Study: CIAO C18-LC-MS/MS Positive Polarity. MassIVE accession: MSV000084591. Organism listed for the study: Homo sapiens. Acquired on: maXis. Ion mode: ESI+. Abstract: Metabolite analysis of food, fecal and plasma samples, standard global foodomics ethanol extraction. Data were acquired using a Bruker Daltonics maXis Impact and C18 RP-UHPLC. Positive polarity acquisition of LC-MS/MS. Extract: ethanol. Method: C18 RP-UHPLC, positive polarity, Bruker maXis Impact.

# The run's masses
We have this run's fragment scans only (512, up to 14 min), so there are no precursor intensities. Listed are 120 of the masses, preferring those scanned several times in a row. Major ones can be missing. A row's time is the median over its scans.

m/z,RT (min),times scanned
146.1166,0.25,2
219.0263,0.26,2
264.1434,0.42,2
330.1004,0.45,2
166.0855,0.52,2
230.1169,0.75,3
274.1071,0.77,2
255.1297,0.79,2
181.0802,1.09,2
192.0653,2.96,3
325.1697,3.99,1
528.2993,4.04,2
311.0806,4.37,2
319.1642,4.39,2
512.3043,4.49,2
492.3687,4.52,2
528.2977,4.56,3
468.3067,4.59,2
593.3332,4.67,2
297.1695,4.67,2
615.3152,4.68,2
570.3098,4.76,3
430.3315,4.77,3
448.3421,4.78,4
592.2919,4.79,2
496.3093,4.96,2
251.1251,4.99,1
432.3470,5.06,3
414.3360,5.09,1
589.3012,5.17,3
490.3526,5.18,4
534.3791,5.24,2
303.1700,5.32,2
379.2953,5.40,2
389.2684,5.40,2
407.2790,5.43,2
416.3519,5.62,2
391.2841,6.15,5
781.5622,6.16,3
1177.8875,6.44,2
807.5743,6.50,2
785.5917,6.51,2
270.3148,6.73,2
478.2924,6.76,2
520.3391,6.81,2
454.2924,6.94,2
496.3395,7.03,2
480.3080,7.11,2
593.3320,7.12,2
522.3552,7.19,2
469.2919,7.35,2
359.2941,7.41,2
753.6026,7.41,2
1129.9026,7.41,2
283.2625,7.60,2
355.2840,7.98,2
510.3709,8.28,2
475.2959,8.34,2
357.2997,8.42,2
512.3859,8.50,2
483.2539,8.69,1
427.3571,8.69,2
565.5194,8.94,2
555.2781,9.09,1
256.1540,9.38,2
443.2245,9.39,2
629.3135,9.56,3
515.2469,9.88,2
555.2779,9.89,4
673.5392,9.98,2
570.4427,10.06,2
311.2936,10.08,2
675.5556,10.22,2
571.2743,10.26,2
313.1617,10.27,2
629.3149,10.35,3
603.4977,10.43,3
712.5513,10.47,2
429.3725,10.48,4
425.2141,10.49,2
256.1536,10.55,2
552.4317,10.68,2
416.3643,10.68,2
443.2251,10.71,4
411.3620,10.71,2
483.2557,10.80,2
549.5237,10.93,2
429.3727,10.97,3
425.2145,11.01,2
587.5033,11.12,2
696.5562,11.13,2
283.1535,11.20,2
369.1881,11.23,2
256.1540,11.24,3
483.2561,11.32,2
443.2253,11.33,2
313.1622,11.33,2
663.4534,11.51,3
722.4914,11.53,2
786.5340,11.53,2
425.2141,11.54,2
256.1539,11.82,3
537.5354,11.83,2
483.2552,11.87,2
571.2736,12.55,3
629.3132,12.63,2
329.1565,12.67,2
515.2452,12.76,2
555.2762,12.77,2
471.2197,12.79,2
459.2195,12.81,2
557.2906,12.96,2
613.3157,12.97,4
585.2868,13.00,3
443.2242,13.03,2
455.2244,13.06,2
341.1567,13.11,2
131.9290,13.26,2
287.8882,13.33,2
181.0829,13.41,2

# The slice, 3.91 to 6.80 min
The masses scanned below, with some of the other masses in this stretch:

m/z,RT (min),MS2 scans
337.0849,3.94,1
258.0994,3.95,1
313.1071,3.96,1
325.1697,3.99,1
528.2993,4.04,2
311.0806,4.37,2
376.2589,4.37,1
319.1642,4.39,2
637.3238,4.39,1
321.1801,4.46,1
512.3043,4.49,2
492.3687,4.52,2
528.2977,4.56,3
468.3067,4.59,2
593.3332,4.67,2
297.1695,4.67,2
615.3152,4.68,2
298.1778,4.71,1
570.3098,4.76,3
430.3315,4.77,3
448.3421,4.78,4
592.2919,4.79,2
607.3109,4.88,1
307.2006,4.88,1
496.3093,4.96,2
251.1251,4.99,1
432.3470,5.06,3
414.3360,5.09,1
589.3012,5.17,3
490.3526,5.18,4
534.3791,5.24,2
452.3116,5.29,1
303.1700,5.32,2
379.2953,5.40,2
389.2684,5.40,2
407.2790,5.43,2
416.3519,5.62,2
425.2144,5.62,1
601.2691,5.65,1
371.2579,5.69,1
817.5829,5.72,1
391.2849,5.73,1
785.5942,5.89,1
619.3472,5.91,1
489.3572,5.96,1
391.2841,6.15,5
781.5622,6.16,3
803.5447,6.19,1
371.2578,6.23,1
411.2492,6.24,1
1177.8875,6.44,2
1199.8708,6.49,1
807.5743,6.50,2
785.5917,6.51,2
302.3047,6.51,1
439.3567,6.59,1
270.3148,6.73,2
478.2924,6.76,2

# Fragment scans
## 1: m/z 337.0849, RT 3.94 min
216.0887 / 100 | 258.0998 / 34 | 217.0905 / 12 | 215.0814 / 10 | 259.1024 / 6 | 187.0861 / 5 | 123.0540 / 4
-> Ion C15H17N2O5S+, likely [M+H]+ of C15H16N2O5S; structure open. Likely class: Benzene and substituted derivatives.
Ranked candidates for C15H16N2O5S [M+H]+: 30% CC(=O)Nc1ccc(NS(C)(=O)=O)c(Oc2ccc(O)cc2)c1; 70% not listed
Peak assignments: m/z 187.0861 C11H11N2O+; m/z 216.0887 C12H12N2O2+•

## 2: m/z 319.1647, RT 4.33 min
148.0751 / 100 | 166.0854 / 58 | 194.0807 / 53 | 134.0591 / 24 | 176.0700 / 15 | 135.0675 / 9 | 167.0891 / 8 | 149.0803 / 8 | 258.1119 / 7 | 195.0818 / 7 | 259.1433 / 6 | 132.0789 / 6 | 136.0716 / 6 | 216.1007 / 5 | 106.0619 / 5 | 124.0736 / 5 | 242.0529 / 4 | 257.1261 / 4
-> Ion C17H23N2O4+, likely [M+H]+ of C17H22N2O4; structure open.
Peak assignments: m/z 134.0591 C8H8NO+; m/z 148.0751 C9H10NO+; m/z 166.0854 C9H12NO2+; m/z 176.0700 C10H10NO2+; m/z 194.0807 C10H12NO3+; m/z 216.1007 C13H14NO2+; m/z 257.1261 C15H17N2O2+; m/z 259.1433 C15H19N2O2+

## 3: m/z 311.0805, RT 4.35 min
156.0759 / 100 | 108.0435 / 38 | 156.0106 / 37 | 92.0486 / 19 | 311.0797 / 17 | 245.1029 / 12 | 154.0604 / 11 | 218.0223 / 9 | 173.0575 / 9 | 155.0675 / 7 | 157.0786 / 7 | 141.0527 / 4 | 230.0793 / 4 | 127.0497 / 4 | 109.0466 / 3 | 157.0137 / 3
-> Likely Sulfadimethoxine, COc1cc(NS(=O)(=O)c2ccc(N)cc2)nc(OC)n1 (C12H14N4O4S, [M+H]+). Likely class: Benzene and substituted derivatives.
Ranked candidates for C12H14N4O4S [M+H]+: 79% Sulfadimethoxine, COc1cc(NS(=O)(=O)c2ccc(N)cc2)nc(OC)n1; 9% sulphamoprine, COc1cc(OC)nc(NS(=O)(=O)c2ccc(N)cc2)n1; 5% Sulfadoxine, COc1ncnc(NS(=O)(=O)c2ccc(N)cc2)c1OC; 7% not listed
Peak assignments: m/z 92.0486 C6H6N+; m/z 108.0435 C6H6NO+; m/z 127.0497 C5H7N2O2+; m/z 154.0604 C6H8N3O2+; m/z 156.0106 C6H6NO2S+; m/z 156.0759 C6H10N3O2+; m/z 218.0223 C6H8N3O4S+; m/z 311.0797 C12H15N4O4S+ (precursor)

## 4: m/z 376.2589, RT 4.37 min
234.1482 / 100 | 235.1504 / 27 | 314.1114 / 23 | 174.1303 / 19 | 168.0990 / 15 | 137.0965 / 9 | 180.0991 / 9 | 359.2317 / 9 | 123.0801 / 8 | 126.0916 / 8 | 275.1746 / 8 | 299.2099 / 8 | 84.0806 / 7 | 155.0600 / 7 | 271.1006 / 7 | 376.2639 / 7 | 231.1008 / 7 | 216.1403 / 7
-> Ion C21H34N3O3+, likely [M+H]+ of C21H33N3O3; structure open. A better scan would help confirm this.
Peak assignments: m/z 84.0806 C5H10N+; m/z 155.0600 C10H7N2+; m/z 231.1008 C14H15O3+; m/z 234.1482 C14H20NO2+; m/z 275.1746 C16H23N2O2+; m/z 299.2099 C19H27N2O+

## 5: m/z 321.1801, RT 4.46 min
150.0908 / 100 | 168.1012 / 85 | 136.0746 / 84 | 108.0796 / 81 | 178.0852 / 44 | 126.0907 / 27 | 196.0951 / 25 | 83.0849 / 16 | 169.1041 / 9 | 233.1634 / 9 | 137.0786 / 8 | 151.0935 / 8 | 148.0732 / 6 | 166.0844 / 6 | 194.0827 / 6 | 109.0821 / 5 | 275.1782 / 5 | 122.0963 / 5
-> Ion C17H25N2O4+, likely [M+H]+ of C17H24N2O4; structure open.
Peak assignments: m/z 83.0849 C6H11+; m/z 108.0796 C7H10N+; m/z 122.0963 C8H12N+; m/z 126.0907 C7H12NO+; m/z 136.0746 C8H10NO+; m/z 150.0908 C9H12NO+; m/z 166.0844 C9H12NO2+; m/z 168.1012 C9H14NO2+; m/z 178.0852 C10H12NO2+; m/z 196.0951 C10H14NO3+; m/z 233.1634 C14H21N2O+

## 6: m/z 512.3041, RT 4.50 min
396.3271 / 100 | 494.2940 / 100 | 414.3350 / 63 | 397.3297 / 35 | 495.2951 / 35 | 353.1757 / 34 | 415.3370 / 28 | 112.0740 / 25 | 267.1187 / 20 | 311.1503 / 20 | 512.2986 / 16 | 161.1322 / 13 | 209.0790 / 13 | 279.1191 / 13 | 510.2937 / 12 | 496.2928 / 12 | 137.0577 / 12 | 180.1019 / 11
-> Ion formula probably C27H46NO6S+. A better scan would help confirm this.
Peak assignments: m/z 112.0740 C6H10NO+; m/z 161.1322 C12H17+; m/z 267.1187 C18H19S+; m/z 279.1191 C19H19S+; m/z 311.1503 C13H27O6S+; m/z 353.1757 C19H29O4S+; m/z 396.3271 C24H46NOS+; m/z 414.3350 C27H44NO2+

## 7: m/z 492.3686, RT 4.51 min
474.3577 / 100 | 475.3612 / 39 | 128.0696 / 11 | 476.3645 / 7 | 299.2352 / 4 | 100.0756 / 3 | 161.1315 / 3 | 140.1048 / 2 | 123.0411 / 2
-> Ion formula probably C29H50NO5+. A better scan would help confirm this.

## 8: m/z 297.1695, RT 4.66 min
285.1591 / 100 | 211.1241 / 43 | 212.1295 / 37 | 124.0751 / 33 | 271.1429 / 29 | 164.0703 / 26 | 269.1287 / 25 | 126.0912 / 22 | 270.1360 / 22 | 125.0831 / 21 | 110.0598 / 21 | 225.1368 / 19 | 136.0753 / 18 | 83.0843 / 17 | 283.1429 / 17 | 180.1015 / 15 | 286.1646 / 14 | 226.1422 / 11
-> Small ions: 124.0751 C7H10NO+, 110.0598 C6H8NO+.

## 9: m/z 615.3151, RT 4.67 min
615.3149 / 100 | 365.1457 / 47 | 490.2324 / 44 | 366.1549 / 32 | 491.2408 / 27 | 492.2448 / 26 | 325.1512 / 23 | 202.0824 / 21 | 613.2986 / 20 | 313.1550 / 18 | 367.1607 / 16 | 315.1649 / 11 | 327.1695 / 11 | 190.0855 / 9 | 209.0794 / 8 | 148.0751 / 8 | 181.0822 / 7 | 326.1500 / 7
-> Tentatively Urobilinogen, CCC1=C(C)C(Cc2[nH]c(Cc3[nH]c(CC4NC(=O)C(C)=C4CC)c(C)c3CCC(=O)O)c(CCC(=O)O)c2C)NC1=O (C33H44N4O6, [M+Na]+). Likely class: Tetrapyrroles and derivatives.
Ranked candidates for C33H44N4O6 [M+Na]+: 59% Urobilinogen, CCC1=C(C)C(Cc2[nH]c(Cc3[nH]c(CC4NC(=O)C(C)=C4CC)c(C)c3CCC(=O)O)c(CCC(=O)O)c2C)NC1=O; 5% CCC1=C(C)C(Cc2[nH]c(Cc3[nH]c(CC4NC(=O)C(CC)=C4C)c(C)c3CCC(=O)O)c(CCC(=O)O)c2C)NC1=O; 36% not listed
Peak assignments: m/z 148.0751 C9H10NO+; m/z 190.0855 C11H12NO2+; m/z 202.0824 C10H13NNaO2+; m/z 326.1500 C21H21NNaO+; m/z 327.1695 C22H24NaO+; m/z 365.1457 C19H22N2NaO4+; m/z 366.1549 C22H21N3NaO+; m/z 367.1607 C19H24N2NaO4+; m/z 615.3149 C33H44N4NaO6+ (precursor)

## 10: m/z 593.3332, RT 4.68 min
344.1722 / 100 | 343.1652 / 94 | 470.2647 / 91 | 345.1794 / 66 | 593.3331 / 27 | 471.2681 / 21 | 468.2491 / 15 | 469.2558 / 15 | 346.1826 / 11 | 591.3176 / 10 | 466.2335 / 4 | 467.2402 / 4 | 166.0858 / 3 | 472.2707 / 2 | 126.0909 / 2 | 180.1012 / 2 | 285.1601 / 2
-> Appears at about the same time as scan 9, and together they fit one molecule, C33H44N4O6, as [M+Na]+ there and [M+H]+ here. The ion is then C33H45N4O6+.
Ranked candidates for C33H44N4O6 [M+H]+: 49% Urobilinogen, CCC1=C(C)C(Cc2[nH]c(Cc3[nH]c(CC4NC(=O)C(C)=C4CC)c(C)c3CCC(=O)O)c(CCC(=O)O)c2C)NC1=O; 3% CCC1=C(C)C(Cc2[nH]c(Cc3[nH]c(CC4NC(=O)C(CC)=C4C)c(C)c3CCC(=O)O)c(CCC(=O)O)c2C)NC1=O; 3% CCC=C(C)C(Cc1[nH]c(C=C2N=C(CC3NC(=O)C(C)=C3CC)C(C)=C2CCC(=O)O)c(CCC(=O)O)c1C)NC=O; 45% not listed
Peak assignments: m/z 343.1652 C22H21N3O+•; m/z 345.1794 C19H25N2O4+; m/z 468.2491 C31H34NO3+; m/z 469.2558 C28H37O6+; m/z 593.3331 C33H45N4O6+ (precursor)

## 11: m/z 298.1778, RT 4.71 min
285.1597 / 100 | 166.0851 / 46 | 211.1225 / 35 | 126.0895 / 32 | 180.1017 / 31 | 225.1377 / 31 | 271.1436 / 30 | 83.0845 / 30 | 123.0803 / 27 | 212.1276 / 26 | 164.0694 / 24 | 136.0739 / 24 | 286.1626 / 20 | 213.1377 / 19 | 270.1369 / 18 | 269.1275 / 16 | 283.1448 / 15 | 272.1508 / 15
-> Small ions: 166.0851 C9H12NO2+.

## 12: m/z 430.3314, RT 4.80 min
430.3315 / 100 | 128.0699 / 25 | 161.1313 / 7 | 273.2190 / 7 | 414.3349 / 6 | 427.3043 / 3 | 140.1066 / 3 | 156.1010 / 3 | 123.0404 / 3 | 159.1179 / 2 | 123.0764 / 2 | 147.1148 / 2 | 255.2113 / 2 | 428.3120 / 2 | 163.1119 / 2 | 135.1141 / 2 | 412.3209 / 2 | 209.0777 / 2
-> Tentative formulas, best first: C27H44NO3+ 0.93. If right, neutral C27H43NO3, [M+H]+. Under C27H44NO3+: assigned ions: 273.2190 C19H29O+, 161.1313 C12H17+, 156.1010 C8H14NO2+, 140.1066 C8H14NO+, 128.0699 C6H10NO2+.

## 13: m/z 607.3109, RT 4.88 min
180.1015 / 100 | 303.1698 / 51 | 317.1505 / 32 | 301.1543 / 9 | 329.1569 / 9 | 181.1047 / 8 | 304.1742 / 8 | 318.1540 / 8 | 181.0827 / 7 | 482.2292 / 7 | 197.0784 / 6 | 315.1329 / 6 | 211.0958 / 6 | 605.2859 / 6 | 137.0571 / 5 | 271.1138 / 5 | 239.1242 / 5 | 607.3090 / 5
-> Ion C33H43N4O7+, likely [M+H]+ of C33H42N4O7; structure open. Likely class: Tetrapyrroles and derivatives.
Peak assignments: m/z 180.1015 C10H14NO2+; m/z 317.1505 C20H19N3O+•; m/z 329.1569 C16H25O7+; m/z 482.2292 C31H32NO4+; m/z 607.3090 C33H43N4O7+ (precursor)

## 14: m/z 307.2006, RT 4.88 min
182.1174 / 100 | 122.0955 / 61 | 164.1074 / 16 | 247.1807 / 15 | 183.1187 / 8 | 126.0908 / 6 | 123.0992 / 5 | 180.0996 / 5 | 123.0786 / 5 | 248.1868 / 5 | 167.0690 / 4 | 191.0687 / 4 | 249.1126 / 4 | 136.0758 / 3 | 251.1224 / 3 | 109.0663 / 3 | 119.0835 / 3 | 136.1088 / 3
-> Small ions: 126.0908 C7H12NO+, 122.0955 C8H12N+.

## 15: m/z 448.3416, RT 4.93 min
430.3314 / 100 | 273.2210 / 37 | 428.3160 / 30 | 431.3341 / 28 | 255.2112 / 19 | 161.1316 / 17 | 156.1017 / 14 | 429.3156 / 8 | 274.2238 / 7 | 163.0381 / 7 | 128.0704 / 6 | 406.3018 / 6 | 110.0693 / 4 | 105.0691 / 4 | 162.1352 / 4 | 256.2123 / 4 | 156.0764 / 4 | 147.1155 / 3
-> Ion formula C27H46NO4+; adduct and structure open. A better scan would help confirm this.

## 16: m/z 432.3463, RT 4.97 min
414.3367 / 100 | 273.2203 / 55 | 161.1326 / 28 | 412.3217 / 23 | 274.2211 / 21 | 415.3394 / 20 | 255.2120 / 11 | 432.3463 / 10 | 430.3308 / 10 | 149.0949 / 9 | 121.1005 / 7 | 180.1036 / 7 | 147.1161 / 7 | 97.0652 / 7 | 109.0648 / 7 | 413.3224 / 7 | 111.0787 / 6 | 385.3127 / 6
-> Ion formula C27H46NO3+; adduct and structure open. A better scan would help confirm this.

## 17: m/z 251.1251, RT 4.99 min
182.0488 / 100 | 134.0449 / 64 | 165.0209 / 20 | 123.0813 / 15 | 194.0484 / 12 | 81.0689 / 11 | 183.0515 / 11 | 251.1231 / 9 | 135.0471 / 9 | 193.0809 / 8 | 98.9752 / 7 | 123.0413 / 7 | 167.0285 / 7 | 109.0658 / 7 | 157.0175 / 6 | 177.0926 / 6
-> Ion formula probably C12H20NaO4+. A better scan would help confirm this. Some main peaks are unassigned, so the spectrum may be mixed.

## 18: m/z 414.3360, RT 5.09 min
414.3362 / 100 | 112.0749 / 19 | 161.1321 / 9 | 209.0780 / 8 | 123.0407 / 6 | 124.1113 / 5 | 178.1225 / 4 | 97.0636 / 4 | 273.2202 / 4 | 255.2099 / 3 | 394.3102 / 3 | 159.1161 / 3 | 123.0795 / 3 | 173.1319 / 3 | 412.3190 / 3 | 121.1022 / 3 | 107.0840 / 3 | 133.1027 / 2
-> Ion C27H44NO2+, likely [M+H]+ of C27H43NO2; structure open. Likely class: Steroids and steroid derivatives.
Ranked candidates for C27H43NO2 [M+H]+: 36% Rubijervine, CC1CCC2C(C)C3C(CC4C5CC=C6CC(O)CCC6(C)C5CC(O)C43C)N2C1; 5% CC(CN1CCCC(=O)C1)C1CCC2C3CC=C4CC(O)CCC4(C)C3CCC12C; 3% CC(CC1CCN(C)C1=O)C1CCC2C3CC=C4CC(O)CCC4(C)C3CCC12C; 56% not listed
Peak assignments: m/z 97.0636 C6H9O+; m/z 107.0840 C8H11+; m/z 112.0749 C6H10NO+; m/z 124.1113 C8H14N+; m/z 159.1161 C12H15+; m/z 161.1321 C12H17+; m/z 173.1319 C13H17+; m/z 255.2099 C19H27+; m/z 273.2202 C19H29O+; m/z 414.3362 C27H44NO2+ (precursor)

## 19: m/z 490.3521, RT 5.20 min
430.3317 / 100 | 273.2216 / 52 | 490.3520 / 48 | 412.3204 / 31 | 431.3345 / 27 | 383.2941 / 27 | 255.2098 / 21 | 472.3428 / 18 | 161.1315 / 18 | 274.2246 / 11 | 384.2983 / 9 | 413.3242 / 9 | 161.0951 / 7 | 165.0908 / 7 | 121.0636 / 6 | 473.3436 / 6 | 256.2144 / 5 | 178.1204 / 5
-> Ion formula C29H48NO5+; adduct and structure open. A better scan would help confirm this.

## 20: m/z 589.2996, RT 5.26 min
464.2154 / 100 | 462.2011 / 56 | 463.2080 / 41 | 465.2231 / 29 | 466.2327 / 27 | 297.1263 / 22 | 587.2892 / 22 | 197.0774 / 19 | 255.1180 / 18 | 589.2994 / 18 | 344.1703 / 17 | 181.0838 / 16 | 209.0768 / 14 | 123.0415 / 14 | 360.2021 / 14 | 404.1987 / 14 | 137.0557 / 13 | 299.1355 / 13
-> Ion C33H41N4O6+, likely [M+H]+ of C33H40N4O6; structure open. A better scan would help confirm this.
Ranked candidates for C33H40N4O6 [M+H]+: 10% CC=C1C(=CC2=NC(=Cc3[nH]c(CC4NC(=O)C(CC)=C4C)c(C)c3CCC(=O)O)C(CCC(=O)O)=C2C)NC(=O)C1C (in silico); 90% not listed
Peak assignments: m/z 297.1263 C22H17O+; m/z 344.1703 C19H24N2O4+•; m/z 360.2021 C20H28N2O4+•; m/z 462.2011 C28H30O6+•; m/z 463.2080 C28H31O6+; m/z 464.2154 C26H30N3O5+; m/z 589.2994 C33H41N4O6+ (precursor)

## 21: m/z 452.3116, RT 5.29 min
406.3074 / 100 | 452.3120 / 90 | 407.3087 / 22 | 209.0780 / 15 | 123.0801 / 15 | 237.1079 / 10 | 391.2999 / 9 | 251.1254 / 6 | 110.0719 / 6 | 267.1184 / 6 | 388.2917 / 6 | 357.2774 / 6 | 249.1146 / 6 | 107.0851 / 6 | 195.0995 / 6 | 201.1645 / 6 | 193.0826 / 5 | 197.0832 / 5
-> Small ions: 107.0851 C8H11+.

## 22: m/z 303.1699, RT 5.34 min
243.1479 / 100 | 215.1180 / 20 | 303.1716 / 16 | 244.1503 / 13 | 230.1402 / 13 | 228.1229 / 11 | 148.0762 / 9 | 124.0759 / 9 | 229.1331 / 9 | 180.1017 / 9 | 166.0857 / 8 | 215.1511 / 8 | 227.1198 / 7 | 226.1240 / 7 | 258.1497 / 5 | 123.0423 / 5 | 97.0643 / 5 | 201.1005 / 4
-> Ion formula probably C17H23N2O3+. May be an in-source fragment.
Peak assignments: m/z 97.0643 C6H9O+; m/z 166.0857 C9H12NO2+; m/z 180.1017 C10H14NO2+; m/z 201.1005 C12H13N2O+; m/z 230.1402 C14H18N2O+•; m/z 243.1479 C15H19N2O+; m/z 303.1716 C17H23N2O3+ (precursor)

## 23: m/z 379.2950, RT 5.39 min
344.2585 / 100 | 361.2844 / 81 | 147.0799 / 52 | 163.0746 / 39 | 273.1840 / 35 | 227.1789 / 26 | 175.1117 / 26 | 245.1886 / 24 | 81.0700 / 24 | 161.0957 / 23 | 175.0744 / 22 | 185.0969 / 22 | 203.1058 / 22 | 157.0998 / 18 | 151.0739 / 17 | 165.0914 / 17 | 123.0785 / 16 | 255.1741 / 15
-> Ion formula probably C22H39N2O3+.

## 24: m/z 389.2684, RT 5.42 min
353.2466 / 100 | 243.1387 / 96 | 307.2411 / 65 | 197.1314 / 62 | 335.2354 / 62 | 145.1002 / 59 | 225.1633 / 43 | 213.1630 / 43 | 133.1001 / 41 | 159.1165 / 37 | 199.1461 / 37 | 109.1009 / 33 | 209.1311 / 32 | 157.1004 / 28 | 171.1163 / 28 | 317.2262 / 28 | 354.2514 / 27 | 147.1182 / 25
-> Tentatively 3-alpha-7-beta-12-keto, CC(CCC(=O)O)C1CCC2C3C(O)CC4CC(O)CCC4(C)C3CC(=O)C12C (C24H38O5, [M+H-H2O]+). Likely class: Steroids and steroid derivatives.
Ranked candidates: 51% 3-alpha-7-beta-12-keto, CC(CCC(=O)O)C1CCC2C3C(O)CC4CC(O)CCC4(C)C3CC(=O)C12C as [M+H-H2O]+; 9% 3alpha-Hydroxy-12-oxo-5beta-chol-8(14)-en-24-oic Acid, CC(CCC(=O)O)C1CCC2=C3CCC4CC(O)CCC4(C)C3CC(=O)C21C as [M+H]+; 40% not listed
Peak assignments: m/z 109.1009 C8H13+; m/z 133.1001 C10H13+; m/z 145.1002 C11H13+; m/z 157.1004 C12H13+; m/z 159.1165 C12H15+; m/z 171.1163 C13H15+; m/z 197.1314 C15H17+; m/z 199.1461 C15H19+; m/z 209.1311 C16H17+; m/z 213.1630 C16H21+; m/z 335.2354 C24H31O+

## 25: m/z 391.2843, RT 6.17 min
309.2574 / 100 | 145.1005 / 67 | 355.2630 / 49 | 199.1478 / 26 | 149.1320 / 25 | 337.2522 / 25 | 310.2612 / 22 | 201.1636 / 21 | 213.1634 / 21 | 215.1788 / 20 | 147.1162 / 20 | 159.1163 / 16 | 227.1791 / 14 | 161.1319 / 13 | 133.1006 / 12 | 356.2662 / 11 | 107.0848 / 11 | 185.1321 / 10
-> Level 2: 12-Ketolithocholic acid | C24H38O4 | [M+H]+ | CC12C(=O)CC3C(CCC4CC(O)CCC43C)C1CCC2C(C)CCC(=O)O. Belongs to Lipids and lipid-like molecules > Steroids and steroid derivatives.
Peak assignments: m/z 107.0848 C8H11+; m/z 133.1006 C10H13+; m/z 145.1005 C11H13+; m/z 147.1162 C11H15+; m/z 149.1320 C11H17+; m/z 159.1163 C12H15+; m/z 161.1319 C12H17+; m/z 185.1321 C14H17+; m/z 199.1478 C15H19+; m/z 215.1788 C16H23+

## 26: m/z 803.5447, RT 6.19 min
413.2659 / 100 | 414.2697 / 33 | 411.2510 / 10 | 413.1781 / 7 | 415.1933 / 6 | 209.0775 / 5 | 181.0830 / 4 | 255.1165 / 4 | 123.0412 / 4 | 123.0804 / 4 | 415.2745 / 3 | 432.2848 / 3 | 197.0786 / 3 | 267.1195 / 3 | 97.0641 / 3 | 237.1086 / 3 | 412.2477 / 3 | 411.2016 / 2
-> Appears at about the same time as scan 25, and together they fit one molecule, C24H38O4, as [M+H]+ there and [2M+Na]+ here. That would make the ion C48H76NaO8+.
Peak assignments: m/z 411.2510 C26H35O4+; m/z 413.2659 C26H37O4+

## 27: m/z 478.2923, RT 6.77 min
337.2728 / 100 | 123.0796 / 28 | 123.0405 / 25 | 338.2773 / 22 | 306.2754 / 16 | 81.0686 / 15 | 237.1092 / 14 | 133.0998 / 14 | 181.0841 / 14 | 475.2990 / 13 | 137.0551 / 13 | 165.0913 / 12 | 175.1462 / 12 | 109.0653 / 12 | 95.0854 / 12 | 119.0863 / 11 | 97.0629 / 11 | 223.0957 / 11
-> lysophosphatidylethanolamine; LPE 18:2; C23H44NO7P; [M+H]+.
Peak assignments: m/z 81.0686 C6H9+; m/z 95.0854 C7H11+; m/z 133.0998 C10H13+; m/z 175.1462 C13H19+; m/z 223.0957 C12H15O4+

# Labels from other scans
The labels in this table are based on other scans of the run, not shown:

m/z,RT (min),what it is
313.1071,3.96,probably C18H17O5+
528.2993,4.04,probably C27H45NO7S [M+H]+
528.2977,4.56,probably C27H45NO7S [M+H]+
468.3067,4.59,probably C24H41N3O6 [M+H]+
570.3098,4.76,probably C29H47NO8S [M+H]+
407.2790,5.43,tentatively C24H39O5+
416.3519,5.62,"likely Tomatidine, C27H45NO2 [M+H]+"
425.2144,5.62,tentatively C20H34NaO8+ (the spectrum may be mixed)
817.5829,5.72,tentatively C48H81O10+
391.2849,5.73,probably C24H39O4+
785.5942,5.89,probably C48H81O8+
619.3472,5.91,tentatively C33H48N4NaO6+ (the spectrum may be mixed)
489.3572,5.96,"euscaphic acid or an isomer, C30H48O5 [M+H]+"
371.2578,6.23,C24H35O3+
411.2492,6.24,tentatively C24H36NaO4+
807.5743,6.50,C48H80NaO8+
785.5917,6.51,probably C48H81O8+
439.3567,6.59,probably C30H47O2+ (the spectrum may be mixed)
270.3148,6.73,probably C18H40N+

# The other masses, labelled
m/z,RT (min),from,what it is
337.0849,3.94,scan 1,probably C15H16N2O5S [M+H]+
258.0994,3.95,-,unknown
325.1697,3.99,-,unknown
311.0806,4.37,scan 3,"likely Sulfadimethoxine, C12H14N4O4S [M+H]+, often an added standard"
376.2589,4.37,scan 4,probably C21H33N3O3 [M+H]+
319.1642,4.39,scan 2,probably C17H22N2O4 [M+H]+
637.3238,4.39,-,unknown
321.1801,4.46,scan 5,probably C17H24N2O4 [M+H]+
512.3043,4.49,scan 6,tentatively C27H46NO6S+
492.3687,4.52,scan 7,tentatively C29H50NO5+
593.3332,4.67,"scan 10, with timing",probably [M+H]+ of the molecule that gives 615.3152 (tentatively Urobilinogen)
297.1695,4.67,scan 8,unknown
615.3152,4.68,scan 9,"tentatively Urobilinogen, C33H44N4O6 [M+Na]+"
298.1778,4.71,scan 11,unknown
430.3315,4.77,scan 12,unknown
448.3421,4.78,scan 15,probably C27H46NO4+
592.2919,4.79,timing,probably [M+Na]+ of the molecule that gives 570.3098 (C29H47NO8S)
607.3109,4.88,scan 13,probably C33H42N4O7 [M+H]+
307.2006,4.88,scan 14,unknown
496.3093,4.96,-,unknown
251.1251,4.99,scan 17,tentatively C12H20NaO4+ (the spectrum may be mixed)
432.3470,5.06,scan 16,probably C27H46NO3+
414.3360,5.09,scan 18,probably C27H43NO2 [M+H]+
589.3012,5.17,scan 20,probably C33H40N4O6 [M+H]+
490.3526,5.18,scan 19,probably C29H48NO5+
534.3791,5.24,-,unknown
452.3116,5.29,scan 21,unknown
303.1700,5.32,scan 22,tentatively C17H23N2O3+
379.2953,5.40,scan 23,tentatively C22H39N2O3+
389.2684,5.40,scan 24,"tentatively 3-alpha-7-beta-12-keto, C24H38O5 [M+H-H2O]+"
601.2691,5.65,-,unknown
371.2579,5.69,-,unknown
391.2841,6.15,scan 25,"putatively 12-Ketolithocholic acid, C24H38O4 [M+H]+"
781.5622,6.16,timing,probably [2M+H]+ of the molecule that gives 391.2841 (putatively 12-Ketolithocholic acid)
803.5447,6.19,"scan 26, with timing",probably [2M+Na]+ of the molecule that gives 391.2841 (putatively 12-Ketolithocholic acid)
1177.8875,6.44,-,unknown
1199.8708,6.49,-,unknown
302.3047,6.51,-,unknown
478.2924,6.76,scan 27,"LPE 18:2, C23H44NO7P [M+H]+"

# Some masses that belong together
- At 4.68 min, 2 masses probably come from one molecule, tentatively Urobilinogen (C33H44N4O6): 615.3152 [M+Na]+ and 593.3332 [M+H]+.
- At 4.76 min, 2 masses probably come from one molecule, C29H47NO8S: 570.3098 [M+H]+ and 592.2919 [M+Na]+.
- At 6.15 min, 3 masses probably come from one molecule, putatively 12-Ketolithocholic acid (C24H38O4): 391.2841 [M+H]+, 781.5622 [2M+H]+ and 803.5447 [2M+Na]+.